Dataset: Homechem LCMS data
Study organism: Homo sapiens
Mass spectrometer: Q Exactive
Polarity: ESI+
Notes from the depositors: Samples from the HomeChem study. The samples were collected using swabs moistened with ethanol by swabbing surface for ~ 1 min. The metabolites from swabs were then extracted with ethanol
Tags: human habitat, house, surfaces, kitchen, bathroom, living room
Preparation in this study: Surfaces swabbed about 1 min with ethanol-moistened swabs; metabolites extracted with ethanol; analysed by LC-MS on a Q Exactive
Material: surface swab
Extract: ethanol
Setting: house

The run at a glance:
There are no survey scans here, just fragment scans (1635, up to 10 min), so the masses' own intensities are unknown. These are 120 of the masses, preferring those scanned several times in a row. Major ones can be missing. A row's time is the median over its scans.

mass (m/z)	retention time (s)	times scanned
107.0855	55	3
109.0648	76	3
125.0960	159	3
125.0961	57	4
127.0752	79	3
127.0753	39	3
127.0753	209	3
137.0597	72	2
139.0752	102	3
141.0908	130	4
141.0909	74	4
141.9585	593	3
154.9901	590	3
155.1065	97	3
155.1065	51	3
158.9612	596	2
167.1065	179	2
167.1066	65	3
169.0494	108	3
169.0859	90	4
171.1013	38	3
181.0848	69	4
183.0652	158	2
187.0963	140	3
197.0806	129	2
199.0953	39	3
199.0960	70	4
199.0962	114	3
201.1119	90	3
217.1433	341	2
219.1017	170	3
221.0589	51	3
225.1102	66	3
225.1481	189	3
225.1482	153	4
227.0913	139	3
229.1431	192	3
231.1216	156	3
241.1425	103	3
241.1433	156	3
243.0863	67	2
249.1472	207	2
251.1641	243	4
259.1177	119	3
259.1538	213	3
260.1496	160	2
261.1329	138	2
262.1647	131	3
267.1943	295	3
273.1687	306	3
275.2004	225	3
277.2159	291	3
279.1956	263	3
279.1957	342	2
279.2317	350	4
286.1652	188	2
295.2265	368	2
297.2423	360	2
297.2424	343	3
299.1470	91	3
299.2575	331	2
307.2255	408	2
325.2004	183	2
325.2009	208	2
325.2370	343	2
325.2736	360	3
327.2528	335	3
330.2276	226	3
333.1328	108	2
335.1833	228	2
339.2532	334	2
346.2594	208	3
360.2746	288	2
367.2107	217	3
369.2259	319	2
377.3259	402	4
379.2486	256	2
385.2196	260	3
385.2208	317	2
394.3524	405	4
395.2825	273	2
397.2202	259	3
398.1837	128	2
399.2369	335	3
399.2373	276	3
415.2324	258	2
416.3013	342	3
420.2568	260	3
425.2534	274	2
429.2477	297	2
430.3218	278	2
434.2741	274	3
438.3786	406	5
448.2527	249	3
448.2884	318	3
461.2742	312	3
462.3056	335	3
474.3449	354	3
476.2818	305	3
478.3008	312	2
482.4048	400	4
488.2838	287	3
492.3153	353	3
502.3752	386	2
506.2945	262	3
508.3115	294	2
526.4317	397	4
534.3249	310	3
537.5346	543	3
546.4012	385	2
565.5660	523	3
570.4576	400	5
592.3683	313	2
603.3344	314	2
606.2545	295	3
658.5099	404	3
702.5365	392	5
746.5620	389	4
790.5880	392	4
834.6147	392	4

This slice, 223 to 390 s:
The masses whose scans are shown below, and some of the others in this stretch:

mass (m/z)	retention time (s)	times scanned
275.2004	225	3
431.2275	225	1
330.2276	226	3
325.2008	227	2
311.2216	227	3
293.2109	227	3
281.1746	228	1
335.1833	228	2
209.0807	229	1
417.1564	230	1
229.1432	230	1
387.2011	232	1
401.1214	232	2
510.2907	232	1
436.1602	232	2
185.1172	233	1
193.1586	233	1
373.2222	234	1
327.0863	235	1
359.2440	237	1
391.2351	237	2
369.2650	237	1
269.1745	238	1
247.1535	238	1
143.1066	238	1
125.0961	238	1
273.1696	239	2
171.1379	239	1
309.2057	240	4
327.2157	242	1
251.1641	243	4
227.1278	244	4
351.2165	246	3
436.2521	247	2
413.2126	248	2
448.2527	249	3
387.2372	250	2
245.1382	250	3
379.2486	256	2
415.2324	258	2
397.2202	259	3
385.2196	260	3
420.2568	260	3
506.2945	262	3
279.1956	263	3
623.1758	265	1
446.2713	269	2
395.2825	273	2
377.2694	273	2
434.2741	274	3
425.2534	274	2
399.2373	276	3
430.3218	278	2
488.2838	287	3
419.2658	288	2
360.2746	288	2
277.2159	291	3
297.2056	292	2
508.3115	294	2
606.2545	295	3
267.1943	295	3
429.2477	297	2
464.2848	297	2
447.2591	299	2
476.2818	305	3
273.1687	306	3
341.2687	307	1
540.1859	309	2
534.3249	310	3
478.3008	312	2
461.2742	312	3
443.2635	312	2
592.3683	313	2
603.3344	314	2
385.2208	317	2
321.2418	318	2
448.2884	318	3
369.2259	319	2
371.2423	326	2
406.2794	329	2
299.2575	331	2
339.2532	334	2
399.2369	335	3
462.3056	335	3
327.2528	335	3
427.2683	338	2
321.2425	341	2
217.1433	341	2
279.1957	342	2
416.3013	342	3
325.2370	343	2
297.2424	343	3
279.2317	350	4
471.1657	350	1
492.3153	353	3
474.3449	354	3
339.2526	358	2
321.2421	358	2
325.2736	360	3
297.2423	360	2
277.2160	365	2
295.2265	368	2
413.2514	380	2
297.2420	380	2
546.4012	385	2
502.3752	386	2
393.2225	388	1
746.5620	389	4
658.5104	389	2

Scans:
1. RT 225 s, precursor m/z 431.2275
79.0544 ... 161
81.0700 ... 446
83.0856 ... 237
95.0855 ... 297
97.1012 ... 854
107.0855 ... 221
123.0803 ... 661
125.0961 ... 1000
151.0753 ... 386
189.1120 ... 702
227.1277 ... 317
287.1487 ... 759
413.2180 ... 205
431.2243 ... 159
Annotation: Composition C21H35O9+; not identified further. Estimated probability 0.97.
Peaks:
- 79.0544 C6H7+
- 81.0700 C6H9+
- 83.0856 C6H11+
- 95.0855 C7H11+
- 97.1012 C7H13+
- 107.0855 C8H11+
- 151.0753 C9H11O2+
- 189.1120 C9H17O4+
- 227.1277 C12H19O4+
- 287.1487 C14H23O6+
- 413.2180 C21H33O8+
- 431.2243 C21H35O9+ precursor

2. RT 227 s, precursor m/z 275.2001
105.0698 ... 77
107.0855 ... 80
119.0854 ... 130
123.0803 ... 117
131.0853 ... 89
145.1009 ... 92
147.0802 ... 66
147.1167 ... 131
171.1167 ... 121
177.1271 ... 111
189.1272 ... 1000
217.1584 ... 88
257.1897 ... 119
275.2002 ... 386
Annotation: Composition C18H27O2+; not identified further. May be an in-source fragment. Estimated probability 1.00.
Peaks:
- 105.0698 C8H9+
- 107.0855 C8H11+
- 119.0854 C9H11+
- 131.0853 C10H11+
- 145.1009 C11H13+
- 147.0802 C10H11O+
- 147.1167 C11H15+
- 171.1167 C13H15+
- 177.1271 C12H17O+
- 189.1272 C13H17O+
- 217.1584 C15H21O+
- 257.1897 C18H25O+
- 275.2002 C18H27O2+ precursor

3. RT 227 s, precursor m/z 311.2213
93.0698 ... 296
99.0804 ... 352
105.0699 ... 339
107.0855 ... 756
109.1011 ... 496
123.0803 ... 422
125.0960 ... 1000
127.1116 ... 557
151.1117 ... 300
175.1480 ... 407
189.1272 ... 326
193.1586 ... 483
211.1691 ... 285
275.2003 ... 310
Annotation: Composition C18H31O4+; not identified further. May be an in-source fragment. Estimated probability 1.00.
Peaks:
- 93.0698 C7H9+
- 99.0804 C6H11O+
- 105.0699 C8H9+
- 107.0855 C8H11+
- 109.1011 C8H13+
- 127.1116 C8H15O+
- 151.1117 C10H15O+
- 175.1480 C13H19+
- 193.1586 C13H21O+
- 211.1691 C13H23O2+
- 275.2003 C18H27O2+

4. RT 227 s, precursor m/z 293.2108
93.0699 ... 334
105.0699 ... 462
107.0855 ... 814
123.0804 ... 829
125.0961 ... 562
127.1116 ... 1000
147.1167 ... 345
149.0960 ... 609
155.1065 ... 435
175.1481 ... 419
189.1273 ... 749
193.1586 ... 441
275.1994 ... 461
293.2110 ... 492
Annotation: Composition C18H29O3+; not identified further. May be an in-source fragment. Estimated probability 1.00.
Peaks:
- 93.0699 C7H9+
- 105.0699 C8H9+
- 107.0855 C8H11+
- 127.1116 C8H15O+
- 147.1167 C11H15+
- 155.1065 C9H15O2+
- 175.1481 C13H19+
- 189.1273 C13H17O+
- 193.1586 C13H21O+
- 275.1994 C18H27O2+
- 293.2110 C18H29O3+ precursor

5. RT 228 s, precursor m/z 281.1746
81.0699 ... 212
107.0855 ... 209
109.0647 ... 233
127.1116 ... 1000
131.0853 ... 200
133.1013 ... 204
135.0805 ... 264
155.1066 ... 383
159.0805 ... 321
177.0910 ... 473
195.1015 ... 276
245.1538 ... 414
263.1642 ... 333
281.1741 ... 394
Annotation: Composition C16H25O4+; not identified further. Estimated probability 0.99.
Peaks:
- 81.0699 C6H9+
- 107.0855 C8H11+
- 109.0647 C7H9O+
- 127.1116 C8H15O+
- 131.0853 C10H11+
- 133.1013 C10H13+
- 155.1066 C9H15O2+
- 177.0910 C11H13O2+
- 195.1015 C11H15O3+
- 245.1538 C16H21O2+
- 263.1642 C16H23O3+
- 281.1741 C16H25O4+ precursor

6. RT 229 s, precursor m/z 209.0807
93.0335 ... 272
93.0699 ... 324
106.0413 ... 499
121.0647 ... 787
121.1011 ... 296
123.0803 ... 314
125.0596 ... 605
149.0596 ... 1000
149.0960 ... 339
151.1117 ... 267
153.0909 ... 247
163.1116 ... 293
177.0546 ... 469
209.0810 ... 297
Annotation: Composition C11H13O4+; not identified further. Estimated probability 1.00.
Peaks:
- 93.0335 C6H5O+
- 93.0699 C7H9+
- 106.0413 C7H6O+•
- 121.0647 C8H9O+
- 125.0596 C7H9O2+
- 149.0596 C9H9O2+
- 153.0909 C9H13O2+
- 177.0546 C10H9O3+
- 209.0810 C11H13O4+ precursor

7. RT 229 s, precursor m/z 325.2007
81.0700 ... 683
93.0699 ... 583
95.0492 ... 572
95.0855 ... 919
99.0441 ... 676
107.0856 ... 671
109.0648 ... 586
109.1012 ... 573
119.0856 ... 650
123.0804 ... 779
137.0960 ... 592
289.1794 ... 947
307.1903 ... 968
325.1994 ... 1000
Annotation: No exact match. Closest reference: FA 18:2;O3 ([M+H-2H2O]+ 293.2111), shifted by +31.9898 (+O2). 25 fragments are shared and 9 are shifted. Ion formula C18H29O5+. Treat the relationship as a lead only.
Peaks:
- 81.0700 C6H9+
- 93.0699 C7H9+
- 95.0492 C6H7O+
- 95.0855 C7H11+
- 99.0441 C5H7O2+
- 107.0856 C8H11+
- 109.0648 C7H9O+
- 109.1012 C8H13+
- 119.0856 C9H11+
- 137.0960 C9H13O+
- 289.1794 C18H25O3+
- 307.1903 C18H27O4+
- 325.1994 C18H29O5+ precursor

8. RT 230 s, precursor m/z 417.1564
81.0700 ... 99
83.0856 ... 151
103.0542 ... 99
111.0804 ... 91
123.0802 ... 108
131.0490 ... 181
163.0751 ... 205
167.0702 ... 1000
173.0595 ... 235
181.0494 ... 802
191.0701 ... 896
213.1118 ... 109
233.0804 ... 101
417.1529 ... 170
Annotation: Composition C22H25O8+; not identified further. Estimated probability 0.97. Likely class: Furanoid lignans.
Peaks:
- 81.0700 C6H9+
- 83.0856 C6H11+
- 103.0542 C8H7+
- 111.0804 C7H11O+
- 131.0490 C9H7O+
- 163.0751 C10H11O2+
- 167.0702 C9H11O3+
- 173.0595 C11H9O2+
- 181.0494 C9H9O4+
- 191.0701 C11H11O3+
- 213.1118 C11H17O4+
- 233.0804 C13H13O4+
- 417.1529 C22H25O8+ precursor

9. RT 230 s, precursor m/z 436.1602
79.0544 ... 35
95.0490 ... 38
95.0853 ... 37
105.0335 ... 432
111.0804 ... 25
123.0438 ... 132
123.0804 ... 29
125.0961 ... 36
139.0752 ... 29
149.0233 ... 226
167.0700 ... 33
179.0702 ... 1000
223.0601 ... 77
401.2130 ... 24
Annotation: Ion C21H26NO9+, likely [M+NH4]+ of C21H22O9; structure open. Estimated probability 0.89.
Peaks:
- 105.0335 C7H5O+
- 123.0438 C7H7O2+
- 149.0233 C8H5O3+
- 179.0702 C10H11O3+
- 223.0601 C11H11O5+

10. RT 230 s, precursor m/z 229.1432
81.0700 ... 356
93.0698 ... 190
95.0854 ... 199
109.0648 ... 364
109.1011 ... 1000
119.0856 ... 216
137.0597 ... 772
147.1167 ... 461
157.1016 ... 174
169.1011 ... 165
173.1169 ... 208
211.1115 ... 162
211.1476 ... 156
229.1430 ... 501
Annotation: Ion C12H21O4+, likely [M+H]+ of C12H20O4; structure open. Estimated probability 0.90.
Candidates for C12H20O4 [M+H]+, with the chance of each:
- diethyl oct-4-enedioate, CCOC(=O)CCC=CCCC(=O)OCC 0.23
- something else 0.77
Peaks:
- 81.0700 C6H9+
- 93.0698 C7H9+
- 95.0854 C7H11+
- 109.0648 C7H9O+
- 109.1011 C8H13+
- 119.0856 C9H11+
- 147.1167 C11H15+
- 157.1016 C12H13+
- 173.1169 C9H17O3+
- 229.1430 C12H21O4+ precursor

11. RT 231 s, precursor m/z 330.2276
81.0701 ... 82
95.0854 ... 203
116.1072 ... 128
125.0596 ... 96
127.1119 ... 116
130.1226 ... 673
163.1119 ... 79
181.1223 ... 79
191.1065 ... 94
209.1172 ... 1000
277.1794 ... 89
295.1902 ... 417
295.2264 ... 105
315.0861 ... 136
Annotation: Composition C17H32NO5+; not identified further. This scan alone may not settle the call. Estimated probability 0.95.
Peaks:
- 81.0701 C6H9+
- 95.0854 C7H11+
- 125.0596 C7H9O2+
- 127.1119 C8H15O+
- 163.1119 C11H15O+
- 181.1223 C11H17O2+
- 277.1794 C17H25O3+
- 295.1902 C17H27O4+

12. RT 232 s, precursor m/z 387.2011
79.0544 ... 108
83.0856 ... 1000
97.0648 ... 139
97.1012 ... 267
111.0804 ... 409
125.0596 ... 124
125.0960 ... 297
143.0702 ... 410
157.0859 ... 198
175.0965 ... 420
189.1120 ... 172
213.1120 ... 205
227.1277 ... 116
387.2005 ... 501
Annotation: Best ion formula, uncertain: C19H31O8+. Estimated probability 0.88.
Peaks:
- 79.0544 C6H7+
- 83.0856 C6H11+
- 97.0648 C6H9O+
- 97.1012 C7H13+
- 111.0804 C7H11O+
- 125.0596 C7H9O2+
- 143.0702 C7H11O3+
- 157.0859 C8H13O3+
- 175.0965 C8H15O4+
- 189.1120 C9H17O4+
- 213.1120 C11H17O4+
- 227.1277 C12H19O4+
- 387.2005 C19H31O8+ precursor

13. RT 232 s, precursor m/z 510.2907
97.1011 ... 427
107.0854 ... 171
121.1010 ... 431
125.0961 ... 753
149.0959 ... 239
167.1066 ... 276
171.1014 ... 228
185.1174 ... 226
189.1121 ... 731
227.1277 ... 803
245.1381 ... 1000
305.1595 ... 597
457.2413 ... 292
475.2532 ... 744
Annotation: Ion C23H44NO11+, likely [M+NH4]+ of C23H40O11; structure open. Estimated probability 0.98.
Peaks:
- 97.1011 C7H13+
- 107.0854 C8H11+
- 167.1066 C10H15O2+
- 171.1014 C9H15O3+
- 185.1174 C10H17O3+
- 189.1121 C9H17O4+
- 227.1277 C12H19O4+
- 245.1381 C12H21O5+
- 305.1595 C14H25O7+
- 457.2413 C23H37O9+
- 475.2532 C23H39O10+

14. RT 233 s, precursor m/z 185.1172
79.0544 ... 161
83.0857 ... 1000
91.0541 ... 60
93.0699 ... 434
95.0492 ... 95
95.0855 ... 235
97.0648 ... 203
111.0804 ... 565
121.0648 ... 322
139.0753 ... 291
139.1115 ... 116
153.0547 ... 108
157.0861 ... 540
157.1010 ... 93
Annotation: Composition C10H17O3+; not identified further. May be an in-source fragment. Estimated probability 1.00.
Peaks:
- 79.0544 C6H7+
- 83.0857 C6H11+
- 91.0541 C7H7+
- 93.0699 C7H9+
- 95.0492 C6H7O+
- 95.0855 C7H11+
- 97.0648 C6H9O+
- 111.0804 C7H11O+
- 121.0648 C8H9O+
- 139.0753 C8H11O2+
- 139.1115 C9H15O+
- 157.0861 C8H13O3+

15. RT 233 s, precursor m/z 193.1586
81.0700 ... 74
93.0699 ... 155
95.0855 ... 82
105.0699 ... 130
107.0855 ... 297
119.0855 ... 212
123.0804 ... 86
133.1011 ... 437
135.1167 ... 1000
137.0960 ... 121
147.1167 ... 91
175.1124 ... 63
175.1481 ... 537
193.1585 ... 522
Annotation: Ion C13H21O+, likely [M+H]+ of C13H20O; structure open. Estimated probability 0.79.
Candidates for C13H20O [M+H]+, with the chance of each:
- Ionone, CC(=O)C=CC1C(C)=CCCC1(C)C 0.05
- 1-(3-methyl-6-prop-1-en-2-ylcyclohex-2-en-1-yl)propan-2-one, C=C(C)C1CCC(C)=CC1CC(C)=O 0.05
- pseudoionone, CC(=O)C=CC=C(C)CCC=C(C)C 0.04
- something else 0.86
Peaks:
- 81.0700 C6H9+
- 93.0699 C7H9+
- 95.0855 C7H11+
- 105.0699 C8H9+
- 107.0855 C8H11+
- 119.0855 C9H11+
- 133.1011 C10H13+
- 135.1167 C10H15+
- 137.0960 C9H13O+
- 147.1167 C11H15+
- 175.1481 C13H19+
- 193.1585 C13H21O+ precursor

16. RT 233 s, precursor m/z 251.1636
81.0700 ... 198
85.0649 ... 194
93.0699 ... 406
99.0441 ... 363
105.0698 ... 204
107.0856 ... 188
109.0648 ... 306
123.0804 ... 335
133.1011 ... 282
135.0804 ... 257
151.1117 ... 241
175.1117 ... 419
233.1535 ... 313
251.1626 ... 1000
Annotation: Composition C15H23O3+; not identified further. Estimated probability 1.00.
Peaks:
- 81.0700 C6H9+
- 85.0649 C5H9O+
- 93.0699 C7H9+
- 99.0441 C5H7O2+
- 105.0698 C8H9+
- 107.0856 C8H11+
- 109.0648 C7H9O+
- 133.1011 C10H13+
- 151.1117 C10H15O+
- 175.1117 C12H15O+
- 233.1535 C15H21O2+
- 251.1626 C15H23O3+ precursor

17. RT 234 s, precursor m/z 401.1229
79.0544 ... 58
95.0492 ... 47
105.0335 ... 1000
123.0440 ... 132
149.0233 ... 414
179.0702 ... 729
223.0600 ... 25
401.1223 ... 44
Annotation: Level 4: C21H20O8 | [M+H]+.
Peaks:
- 79.0544 C6H7+
- 95.0492 C6H7O+
- 105.0335 C7H5O+
- 123.0440 C7H7O2+
- 149.0233 C8H5O3+
- 179.0702 C10H11O3+
- 401.1223 C21H21O8+ precursor

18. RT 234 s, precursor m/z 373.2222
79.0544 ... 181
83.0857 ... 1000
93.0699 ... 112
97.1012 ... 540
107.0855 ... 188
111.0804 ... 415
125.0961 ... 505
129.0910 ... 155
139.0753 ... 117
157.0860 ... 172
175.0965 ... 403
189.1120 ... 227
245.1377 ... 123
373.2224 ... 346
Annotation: Best ion formula, uncertain: C19H33O7+. Estimated probability 0.88.
Peaks:
- 79.0544 C6H7+
- 83.0857 C6H11+
- 93.0699 C7H9+
- 97.1012 C7H13+
- 107.0855 C8H11+
- 111.0804 C7H11O+
- 129.0910 C7H13O2+
- 139.0753 C8H11O2+
- 157.0860 C8H13O3+
- 175.0965 C8H15O4+
- 189.1120 C9H17O4+
- 245.1377 C12H21O5+
- 373.2224 C19H33O7+ precursor

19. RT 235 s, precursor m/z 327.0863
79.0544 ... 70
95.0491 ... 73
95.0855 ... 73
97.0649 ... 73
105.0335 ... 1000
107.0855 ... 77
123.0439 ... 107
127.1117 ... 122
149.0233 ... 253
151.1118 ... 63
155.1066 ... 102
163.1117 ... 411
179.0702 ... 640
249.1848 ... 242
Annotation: Ion C18H15O6+, likely [M+H]+ of C18H14O6; structure open. Estimated probability 0.84.
Peaks:
- 79.0544 C6H7+
- 95.0491 C6H7O+
- 97.0649 C6H9O+
- 105.0335 C7H5O+
- 123.0439 C7H7O2+
- 149.0233 C8H5O3+
- 179.0702 C10H11O3+

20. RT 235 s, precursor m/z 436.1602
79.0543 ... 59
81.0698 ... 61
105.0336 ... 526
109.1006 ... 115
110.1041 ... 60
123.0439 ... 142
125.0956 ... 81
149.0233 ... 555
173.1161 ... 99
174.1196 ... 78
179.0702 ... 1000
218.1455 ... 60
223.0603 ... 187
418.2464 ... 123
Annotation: Ion C21H26NO9+, likely [M+NH4]+ of C21H22O9; structure open. Estimated probability 0.86.
Peaks:
- 79.0543 C6H7+
- 81.0698 C6H9+
- 105.0336 C7H5O+
- 109.1006 C8H13+
- 123.0439 C7H7O2+
- 149.0233 C8H5O3+
- 179.0702 C10H11O3+
- 223.0603 C11H11O5+

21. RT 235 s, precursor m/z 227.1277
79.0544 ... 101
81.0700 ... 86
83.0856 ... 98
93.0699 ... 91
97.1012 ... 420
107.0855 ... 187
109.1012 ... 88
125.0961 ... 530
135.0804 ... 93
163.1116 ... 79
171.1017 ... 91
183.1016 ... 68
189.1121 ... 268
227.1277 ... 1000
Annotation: Composition C12H19O4+; not identified further. Estimated probability 1.00.
Peaks:
- 79.0544 C6H7+
- 81.0700 C6H9+
- 83.0856 C6H11+
- 93.0699 C7H9+
- 97.1012 C7H13+
- 107.0855 C8H11+
- 109.1012 C8H13+
- 163.1116 C11H15O+
- 171.1017 C9H15O3+
- 183.1016 C10H15O3+
- 189.1121 C9H17O4+
- 227.1277 C12H19O4+ precursor

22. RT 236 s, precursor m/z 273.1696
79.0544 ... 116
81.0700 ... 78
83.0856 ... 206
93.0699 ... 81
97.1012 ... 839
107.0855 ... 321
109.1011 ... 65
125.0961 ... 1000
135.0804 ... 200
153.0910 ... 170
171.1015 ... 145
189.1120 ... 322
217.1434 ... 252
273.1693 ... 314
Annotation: Ion C14H25O5+, likely [M+H]+ of C14H24O5; structure open. Estimated probability 0.84.
Peaks:
- 79.0544 C6H7+
- 81.0700 C6H9+
- 83.0856 C6H11+
- 93.0699 C7H9+
- 97.1012 C7H13+
- 107.0855 C8H11+
- 109.1011 C8H13+
- 153.0910 C9H13O2+
- 171.1015 C9H15O3+
- 189.1120 C9H17O4+
- 217.1434 C11H21O4+
- 273.1693 C14H25O5+ precursor

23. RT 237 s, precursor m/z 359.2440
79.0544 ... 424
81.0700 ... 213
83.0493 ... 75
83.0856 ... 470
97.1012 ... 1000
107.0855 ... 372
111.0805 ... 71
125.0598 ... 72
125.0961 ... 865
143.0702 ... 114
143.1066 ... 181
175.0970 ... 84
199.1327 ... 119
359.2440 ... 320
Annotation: Formula only (level 4): ion C19H35O6+; adduct uncertain.
Peaks:
- 79.0544 C6H7+
- 81.0700 C6H9+
- 83.0493 C5H7O+
- 83.0856 C6H11+
- 97.1012 C7H13+
- 107.0855 C8H11+
- 111.0805 C7H11O+
- 125.0598 C7H9O2+
- 143.0702 C7H11O3+
- 143.1066 C8H15O2+
- 175.0970 C8H15O4+
- 199.1327 C11H19O3+
- 359.2440 C19H35O6+ precursor

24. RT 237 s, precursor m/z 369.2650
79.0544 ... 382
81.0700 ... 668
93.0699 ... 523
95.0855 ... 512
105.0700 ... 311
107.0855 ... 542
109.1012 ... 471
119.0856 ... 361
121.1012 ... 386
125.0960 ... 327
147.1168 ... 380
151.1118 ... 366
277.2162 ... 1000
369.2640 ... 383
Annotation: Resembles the [M+H]+ spectrum of MG 18:2 (m/z 355.2843); the precursor differs by +O -H2. (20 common, 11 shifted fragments) Likely C21H36O5, observed as [M+H]+. The link is tentative.
Peaks:
- 79.0544 C6H7+
- 81.0700 C6H9+
- 93.0699 C7H9+
- 95.0855 C7H11+
- 105.0700 C8H9+
- 107.0855 C8H11+
- 109.1012 C8H13+
- 119.0856 C9H11+
- 147.1168 C11H15+
- 151.1118 C10H15O+
- 277.2162 C18H29O2+
- 369.2640 C21H37O5+ precursor

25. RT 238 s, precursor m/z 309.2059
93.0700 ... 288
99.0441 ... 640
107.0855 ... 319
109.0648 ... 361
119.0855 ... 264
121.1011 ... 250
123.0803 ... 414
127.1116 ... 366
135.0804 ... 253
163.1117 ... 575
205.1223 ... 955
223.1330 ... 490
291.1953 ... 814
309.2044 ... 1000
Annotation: Composition C18H29O4+; not identified further. Estimated probability 0.99.
Peaks:
- 93.0700 C7H9+
- 99.0441 C5H7O2+
- 107.0855 C8H11+
- 109.0648 C7H9O+
- 119.0855 C9H11+
- 127.1116 C8H15O+
- 163.1117 C11H15O+
- 205.1223 C13H17O2+
- 223.1330 C13H19O3+
- 291.1953 C18H27O3+
- 309.2044 C18H29O4+ precursor

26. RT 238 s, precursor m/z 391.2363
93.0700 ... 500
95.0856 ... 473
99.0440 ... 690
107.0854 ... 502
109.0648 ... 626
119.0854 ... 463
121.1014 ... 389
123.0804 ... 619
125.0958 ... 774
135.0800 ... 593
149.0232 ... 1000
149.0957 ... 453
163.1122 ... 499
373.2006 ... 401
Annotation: Low-mass fragments fit 163.1122 C11H15O+, 119.0854 C9H11+, 109.0648 C7H9O+, 107.0854 C8H11+, 99.0440 C5H7O2+, 95.0856 C7H11+, 93.0700 C7H9+.

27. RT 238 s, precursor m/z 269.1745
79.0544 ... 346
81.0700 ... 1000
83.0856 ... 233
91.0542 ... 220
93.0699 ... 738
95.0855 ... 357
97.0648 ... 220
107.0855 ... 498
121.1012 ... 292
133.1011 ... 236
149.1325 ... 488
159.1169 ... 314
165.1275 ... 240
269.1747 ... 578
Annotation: Composition C15H25O4+; not identified further. Estimated probability 1.00.
Peaks:
- 79.0544 C6H7+
- 81.0700 C6H9+
- 83.0856 C6H11+
- 91.0542 C7H7+
- 93.0699 C7H9+
- 95.0855 C7H11+
- 97.0648 C6H9O+
- 107.0855 C8H11+
- 133.1011 C10H13+
- 149.1325 C11H17+
- 159.1169 C12H15+
- 165.1275 C11H17O+
- 269.1747 C15H25O4+ precursor

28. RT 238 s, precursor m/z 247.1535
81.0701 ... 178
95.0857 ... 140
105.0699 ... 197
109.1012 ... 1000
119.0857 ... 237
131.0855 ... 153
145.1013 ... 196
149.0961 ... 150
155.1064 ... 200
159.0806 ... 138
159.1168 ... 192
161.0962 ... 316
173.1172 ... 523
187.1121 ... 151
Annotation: Ion C12H23O5+, likely [M+H]+ of C12H22O5; structure open. Estimated probability 0.94.
Peaks:
- 81.0701 C6H9+
- 95.0857 C7H11+
- 105.0699 C8H9+
- 109.1012 C8H13+
- 119.0857 C9H11+
- 131.0855 C10H11+
- 145.1013 C11H13+
- 155.1064 C9H15O2+
- 159.0806 C11H11O+
- 161.0962 C11H13O+
- 173.1172 C9H17O3+

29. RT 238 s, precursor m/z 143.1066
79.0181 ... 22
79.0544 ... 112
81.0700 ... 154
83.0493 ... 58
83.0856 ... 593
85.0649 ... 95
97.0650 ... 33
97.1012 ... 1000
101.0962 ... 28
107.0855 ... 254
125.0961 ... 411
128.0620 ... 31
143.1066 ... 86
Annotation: Composition C8H15O2+; not identified further. Estimated probability 1.00.
Peaks:
- 79.0544 C6H7+
- 81.0700 C6H9+
- 83.0493 C5H7O+
- 83.0856 C6H11+
- 85.0649 C5H9O+
- 97.1012 C7H13+
- 107.0855 C8H11+
- 143.1066 C8H15O2+ precursor

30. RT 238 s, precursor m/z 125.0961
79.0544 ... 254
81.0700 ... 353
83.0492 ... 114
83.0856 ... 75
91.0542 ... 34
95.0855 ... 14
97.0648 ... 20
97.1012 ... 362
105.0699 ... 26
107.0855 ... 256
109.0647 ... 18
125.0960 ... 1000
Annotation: Composition C8H13O+; not identified further. Estimated probability 1.00.
Peaks:
- 79.0544 C6H7+
- 81.0700 C6H9+
- 83.0492 C5H7O+
- 83.0856 C6H11+
- 91.0542 C7H7+
- 95.0855 C7H11+
- 97.0648 C6H9O+
- 97.1012 C7H13+
- 107.0855 C8H11+
- 109.0647 C7H9O+

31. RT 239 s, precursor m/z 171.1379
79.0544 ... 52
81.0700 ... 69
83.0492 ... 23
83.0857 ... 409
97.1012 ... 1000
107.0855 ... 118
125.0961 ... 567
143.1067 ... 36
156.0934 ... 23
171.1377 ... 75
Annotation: Composition C10H19O2+; not identified further. Estimated probability 1.00. Likely class: Fatty Acyls.
Peaks:
- 79.0544 C6H7+
- 81.0700 C6H9+
- 83.0857 C6H11+
- 97.1012 C7H13+
- 107.0855 C8H11+
- 171.1377 C10H19O2+ precursor

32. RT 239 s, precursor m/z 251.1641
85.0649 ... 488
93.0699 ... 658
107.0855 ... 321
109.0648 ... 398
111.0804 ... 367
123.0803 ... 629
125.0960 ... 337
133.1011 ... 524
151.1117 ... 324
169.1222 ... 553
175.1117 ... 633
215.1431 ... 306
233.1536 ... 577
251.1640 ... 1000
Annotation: Ion C15H23O3+, likely [M+H]+ of C15H22O3; structure open. Estimated probability 0.79.
Peaks:
- 85.0649 C5H9O+
- 93.0699 C7H9+
- 107.0855 C8H11+
- 109.0648 C7H9O+
- 111.0804 C7H11O+
- 133.1011 C10H13+
- 151.1117 C10H15O+
- 169.1222 C10H17O2+
- 175.1117 C12H15O+
- 215.1431 C15H19O+
- 233.1536 C15H21O2+
- 251.1640 C15H23O3+ precursor

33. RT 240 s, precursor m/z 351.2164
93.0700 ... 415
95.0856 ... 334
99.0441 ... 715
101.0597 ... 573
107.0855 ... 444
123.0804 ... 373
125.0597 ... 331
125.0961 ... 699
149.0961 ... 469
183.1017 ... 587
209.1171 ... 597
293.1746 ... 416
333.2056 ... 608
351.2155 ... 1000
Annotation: Composition C20H31O5+; not identified further. Estimated probability 1.00.
Peaks:
- 93.0700 C7H9+
- 95.0856 C7H11+
- 99.0441 C5H7O2+
- 101.0597 C5H9O2+
- 107.0855 C8H11+
- 125.0597 C7H9O2+
- 183.1017 C10H15O3+
- 209.1171 C12H17O3+
- 293.1746 C17H25O4+
- 333.2056 C20H29O4+
- 351.2155 C20H31O5+ precursor

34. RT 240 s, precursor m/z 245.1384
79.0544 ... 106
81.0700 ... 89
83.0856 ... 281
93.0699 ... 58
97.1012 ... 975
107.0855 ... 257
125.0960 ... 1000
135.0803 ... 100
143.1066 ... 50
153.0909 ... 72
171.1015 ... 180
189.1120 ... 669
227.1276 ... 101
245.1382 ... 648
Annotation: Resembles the [M+H]+ spectrum of Diethyl 2-methyl-3-oxosuccinate (CCOC(=O)C(=O)C(C)C(=O)OCC, m/z 203.0914); the precursor differs by +C3H6. 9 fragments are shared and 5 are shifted. Formula C12H20O5, [M+H]+. The scaffold is a hypothesis.
Peaks:
- 79.0544 C6H7+
- 81.0700 C6H9+
- 83.0856 C6H11+
- 93.0699 C7H9+
- 97.1012 C7H13+
- 107.0855 C8H11+
- 153.0909 C9H13O2+
- 171.1015 C9H15O3+
- 189.1120 C9H17O4+
- 245.1382 C12H21O5+ precursor

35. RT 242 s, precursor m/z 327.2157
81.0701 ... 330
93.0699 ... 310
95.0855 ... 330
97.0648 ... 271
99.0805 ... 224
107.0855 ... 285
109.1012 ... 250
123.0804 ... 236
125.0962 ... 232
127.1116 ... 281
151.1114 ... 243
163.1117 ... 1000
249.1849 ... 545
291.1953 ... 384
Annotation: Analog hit: FA 18:2;O3 | [M+H-H2O]+ | delta +15.9949 | +O. (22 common, 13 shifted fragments) Ion formula C18H31O5+. The scaffold is a hypothesis.
Peaks:
- 81.0701 C6H9+
- 93.0699 C7H9+
- 95.0855 C7H11+
- 97.0648 C6H9O+
- 99.0805 C6H11O+
- 107.0855 C8H11+
- 109.1012 C8H13+
- 151.1114 C10H15O+
- 163.1117 C11H15O+
- 291.1953 C18H27O3+

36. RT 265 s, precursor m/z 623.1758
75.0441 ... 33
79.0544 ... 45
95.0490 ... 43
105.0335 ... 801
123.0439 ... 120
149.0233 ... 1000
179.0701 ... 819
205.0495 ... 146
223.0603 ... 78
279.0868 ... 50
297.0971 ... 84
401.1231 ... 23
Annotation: Formula candidates: C32H31O13+, score 0.72. If right, neutral C32H30O13, [M+H]+. If C32H31O13+: fragment formulas: 297.0971 C14H17O7+, 279.0868 C14H15O6+, 223.0603 C11H11O5+, 205.0495 C11H9O4+, 179.0701 C10H11O3+, 149.0233 C8H5O3+, 123.0439 C7H7O2+, 105.0335 C7H5O+, 95.0490 C6H7O+, 79.0544 C6H7+.

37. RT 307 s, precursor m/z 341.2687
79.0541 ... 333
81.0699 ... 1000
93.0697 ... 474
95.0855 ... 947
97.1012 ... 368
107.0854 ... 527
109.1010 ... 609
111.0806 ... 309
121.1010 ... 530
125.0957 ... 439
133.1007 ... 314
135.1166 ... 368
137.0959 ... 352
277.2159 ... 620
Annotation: A weak lead: FA 18:2;O2 ethyl ester, C20H36O4, [M+H]+. Estimated probability 0.50.
Peaks:
- 79.0541 C6H7+
- 81.0699 C6H9+
- 93.0697 C7H9+
- 95.0855 C7H11+
- 97.1012 C7H13+
- 107.0854 C8H11+
- 109.1010 C8H13+
- 111.0806 C7H11O+
- 133.1007 C10H13+
- 135.1166 C10H15+
- 137.0959 C9H13O+
- 277.2159 C18H29O2+

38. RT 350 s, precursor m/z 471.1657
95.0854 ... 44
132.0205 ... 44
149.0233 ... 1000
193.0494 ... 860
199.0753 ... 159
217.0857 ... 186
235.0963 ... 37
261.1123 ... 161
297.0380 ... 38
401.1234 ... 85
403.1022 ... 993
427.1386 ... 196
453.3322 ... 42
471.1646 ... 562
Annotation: Best ion formula, uncertain: C25H27O9+. Estimated probability 0.54.
Candidates for C25H26O9 [M+H]+, with the chance of each:
- O=C1OCCCCCOC(=O)c2ccc(cc2)C(=O)OCCOCCOC(=O)c2ccc1cc2 (in silico) 0.09
- CC1(C)COC(=O)c2ccc(cc2)C(=O)OCCOCCOC(=O)c2ccc(cc2)C(=O)OC1 (in silico) 0.03
- something else 0.88
Peaks:
- 95.0854 C7H11+
- 149.0233 C8H5O3+
- 193.0494 C10H9O4+
- 199.0753 C13H11O2+
- 217.0857 C13H13O3+
- 261.1123 C15H17O4+
- 401.1234 C21H21O8+
- 403.1022 C20H19O9+
- 427.1386 C23H23O8+
- 471.1646 C25H27O9+ precursor

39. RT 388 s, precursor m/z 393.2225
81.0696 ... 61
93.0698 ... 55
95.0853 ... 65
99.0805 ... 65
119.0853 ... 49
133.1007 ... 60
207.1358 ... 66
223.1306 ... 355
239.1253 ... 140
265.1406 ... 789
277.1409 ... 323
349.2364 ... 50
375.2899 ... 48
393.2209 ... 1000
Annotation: Low-mass fragments fit 133.1007 C10H13+, 119.0853 C9H11+, 99.0805 C6H11O+, 95.0853 C7H11+, 93.0698 C7H9+, 81.0696 C6H9+.

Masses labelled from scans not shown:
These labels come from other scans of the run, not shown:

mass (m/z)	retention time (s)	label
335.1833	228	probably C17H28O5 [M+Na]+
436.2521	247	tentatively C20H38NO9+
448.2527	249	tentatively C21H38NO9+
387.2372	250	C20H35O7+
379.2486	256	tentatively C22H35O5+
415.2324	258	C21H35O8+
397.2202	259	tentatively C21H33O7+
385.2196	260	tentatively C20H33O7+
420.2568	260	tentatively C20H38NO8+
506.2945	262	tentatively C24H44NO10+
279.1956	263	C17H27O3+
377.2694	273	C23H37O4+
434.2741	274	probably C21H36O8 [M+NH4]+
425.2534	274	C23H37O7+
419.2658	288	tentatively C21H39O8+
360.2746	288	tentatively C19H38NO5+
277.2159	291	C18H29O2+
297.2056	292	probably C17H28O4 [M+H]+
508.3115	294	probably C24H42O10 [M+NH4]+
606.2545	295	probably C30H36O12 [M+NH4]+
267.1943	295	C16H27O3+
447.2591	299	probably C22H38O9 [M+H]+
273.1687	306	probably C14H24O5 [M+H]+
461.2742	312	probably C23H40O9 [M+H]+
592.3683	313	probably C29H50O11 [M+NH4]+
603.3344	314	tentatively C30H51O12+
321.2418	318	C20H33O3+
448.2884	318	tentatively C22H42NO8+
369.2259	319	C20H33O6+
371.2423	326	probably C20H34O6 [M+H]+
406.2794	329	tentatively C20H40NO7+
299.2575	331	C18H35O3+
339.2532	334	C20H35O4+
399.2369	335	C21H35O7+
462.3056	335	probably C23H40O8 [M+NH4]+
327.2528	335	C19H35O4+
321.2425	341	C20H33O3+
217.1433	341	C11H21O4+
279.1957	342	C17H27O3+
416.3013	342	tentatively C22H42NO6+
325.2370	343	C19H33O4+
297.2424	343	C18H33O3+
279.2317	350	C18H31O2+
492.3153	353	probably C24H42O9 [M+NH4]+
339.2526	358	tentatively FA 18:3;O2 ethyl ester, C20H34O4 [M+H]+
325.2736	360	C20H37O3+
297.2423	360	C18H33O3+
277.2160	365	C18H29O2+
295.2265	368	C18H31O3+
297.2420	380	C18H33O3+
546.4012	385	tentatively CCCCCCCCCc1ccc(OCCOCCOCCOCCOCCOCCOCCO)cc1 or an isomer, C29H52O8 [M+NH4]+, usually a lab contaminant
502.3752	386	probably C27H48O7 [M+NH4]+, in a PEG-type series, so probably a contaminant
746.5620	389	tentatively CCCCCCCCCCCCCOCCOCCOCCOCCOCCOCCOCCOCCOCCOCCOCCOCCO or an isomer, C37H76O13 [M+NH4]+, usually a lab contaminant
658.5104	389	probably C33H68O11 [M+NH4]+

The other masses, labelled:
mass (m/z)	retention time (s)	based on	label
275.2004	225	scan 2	C18H27O2+
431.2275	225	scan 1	C21H35O9+
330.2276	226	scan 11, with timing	probably [M+NH4]+ of the molecule that gives 335.1833 (C17H28O5)
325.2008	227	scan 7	C18H29O5+
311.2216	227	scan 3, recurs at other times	C18H31O4+ (perhaps background, or a peak's tail)
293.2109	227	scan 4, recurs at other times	C18H29O3+ (perhaps background, or a peak's tail)
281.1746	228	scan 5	C16H25O4+
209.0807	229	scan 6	C11H13O4+
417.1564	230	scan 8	C22H25O8+
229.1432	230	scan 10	probably C12H20O4 [M+H]+
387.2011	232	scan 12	tentatively C19H31O8+
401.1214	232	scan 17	probably C21H20O8 [M+H]+
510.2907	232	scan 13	probably C23H40O11 [M+NH4]+
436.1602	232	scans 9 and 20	probably C21H22O9 [M+NH4]+
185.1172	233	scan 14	C10H17O3+
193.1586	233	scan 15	probably C13H20O [M+H]+
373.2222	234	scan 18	tentatively C19H33O7+
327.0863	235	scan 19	probably C18H14O6 [M+H]+
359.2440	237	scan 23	C19H35O6+
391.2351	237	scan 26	no label
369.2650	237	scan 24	probably C21H36O5 [M+H]+
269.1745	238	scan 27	C15H25O4+
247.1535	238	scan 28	probably C12H22O5 [M+H]+
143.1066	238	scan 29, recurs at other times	C8H15O2+ (perhaps background, or a peak's tail)
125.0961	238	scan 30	C8H13O+
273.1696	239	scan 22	probably C14H24O5 [M+H]+
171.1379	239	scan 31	C10H19O2+
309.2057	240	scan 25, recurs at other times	C18H29O4+ (perhaps background, or a peak's tail)
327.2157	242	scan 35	C18H31O5+
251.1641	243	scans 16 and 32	probably C15H22O3 [M+H]+
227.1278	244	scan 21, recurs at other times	C12H19O4+ (perhaps background, or a peak's tail)
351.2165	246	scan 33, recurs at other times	C20H31O5+ (perhaps background, or a peak's tail)
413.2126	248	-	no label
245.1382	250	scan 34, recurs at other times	probably C12H20O5 [M+H]+ (perhaps background, or a peak's tail)
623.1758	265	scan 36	no label
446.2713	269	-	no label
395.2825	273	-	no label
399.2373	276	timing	probably [M+H-H2O]+ of the molecule that gives 434.2741 (C21H36O8)
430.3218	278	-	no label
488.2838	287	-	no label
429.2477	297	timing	probably [M+H-H2O]+ of the molecule that gives 447.2591 (C22H38O9)
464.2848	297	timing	probably [M+NH4]+ of the molecule that gives 447.2591 (C22H38O9)
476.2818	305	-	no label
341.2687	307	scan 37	tentatively FA 18:2;O2 ethyl ester, C20H36O4 [M+H]+
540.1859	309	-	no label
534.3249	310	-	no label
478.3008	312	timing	probably [M+NH4]+ of the molecule that gives 461.2742 (C23H40O9)
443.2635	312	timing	probably [M+H-H2O]+ of the molecule that gives 461.2742 (C23H40O9)
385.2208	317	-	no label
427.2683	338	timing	probably [M+H-H2O]+ of the molecule that gives 462.3056 (C23H40O8)
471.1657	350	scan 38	tentatively C25H27O9+
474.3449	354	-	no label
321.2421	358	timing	probably [M+H-H2O]+ of the molecule that gives 339.2526 (tentatively FA 18:3;O2 ethyl ester)
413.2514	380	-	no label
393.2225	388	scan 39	no label

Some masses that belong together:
- At 228 s, 2 masses probably come from one molecule, C17H28O5: 335.1833 [M+Na]+ and 330.2276 [M+NH4]+.
- At 274 s, 2 masses probably come from one molecule, C21H36O8: 434.2741 [M+NH4]+ and 399.2373 [M+H-H2O]+.
- At 299 s, 3 masses probably come from one molecule, C22H38O9: 447.2591 [M+H]+, 464.2848 [M+NH4]+ and 429.2477 [M+H-H2O]+.
- At 312 s, 3 masses probably come from one molecule, C23H40O9: 461.2742 [M+H]+, 478.3008 [M+NH4]+ and 443.2635 [M+H-H2O]+.
- At 335 s, 2 masses probably come from one molecule, C23H40O8: 462.3056 [M+NH4]+ and 427.2683 [M+H-H2O]+.
- At 358 s, 2 masses probably come from one molecule, tentatively FA 18:3;O2 ethyl ester (C20H34O4): 339.2526 [M+H]+ and 321.2421 [M+H-H2O]+.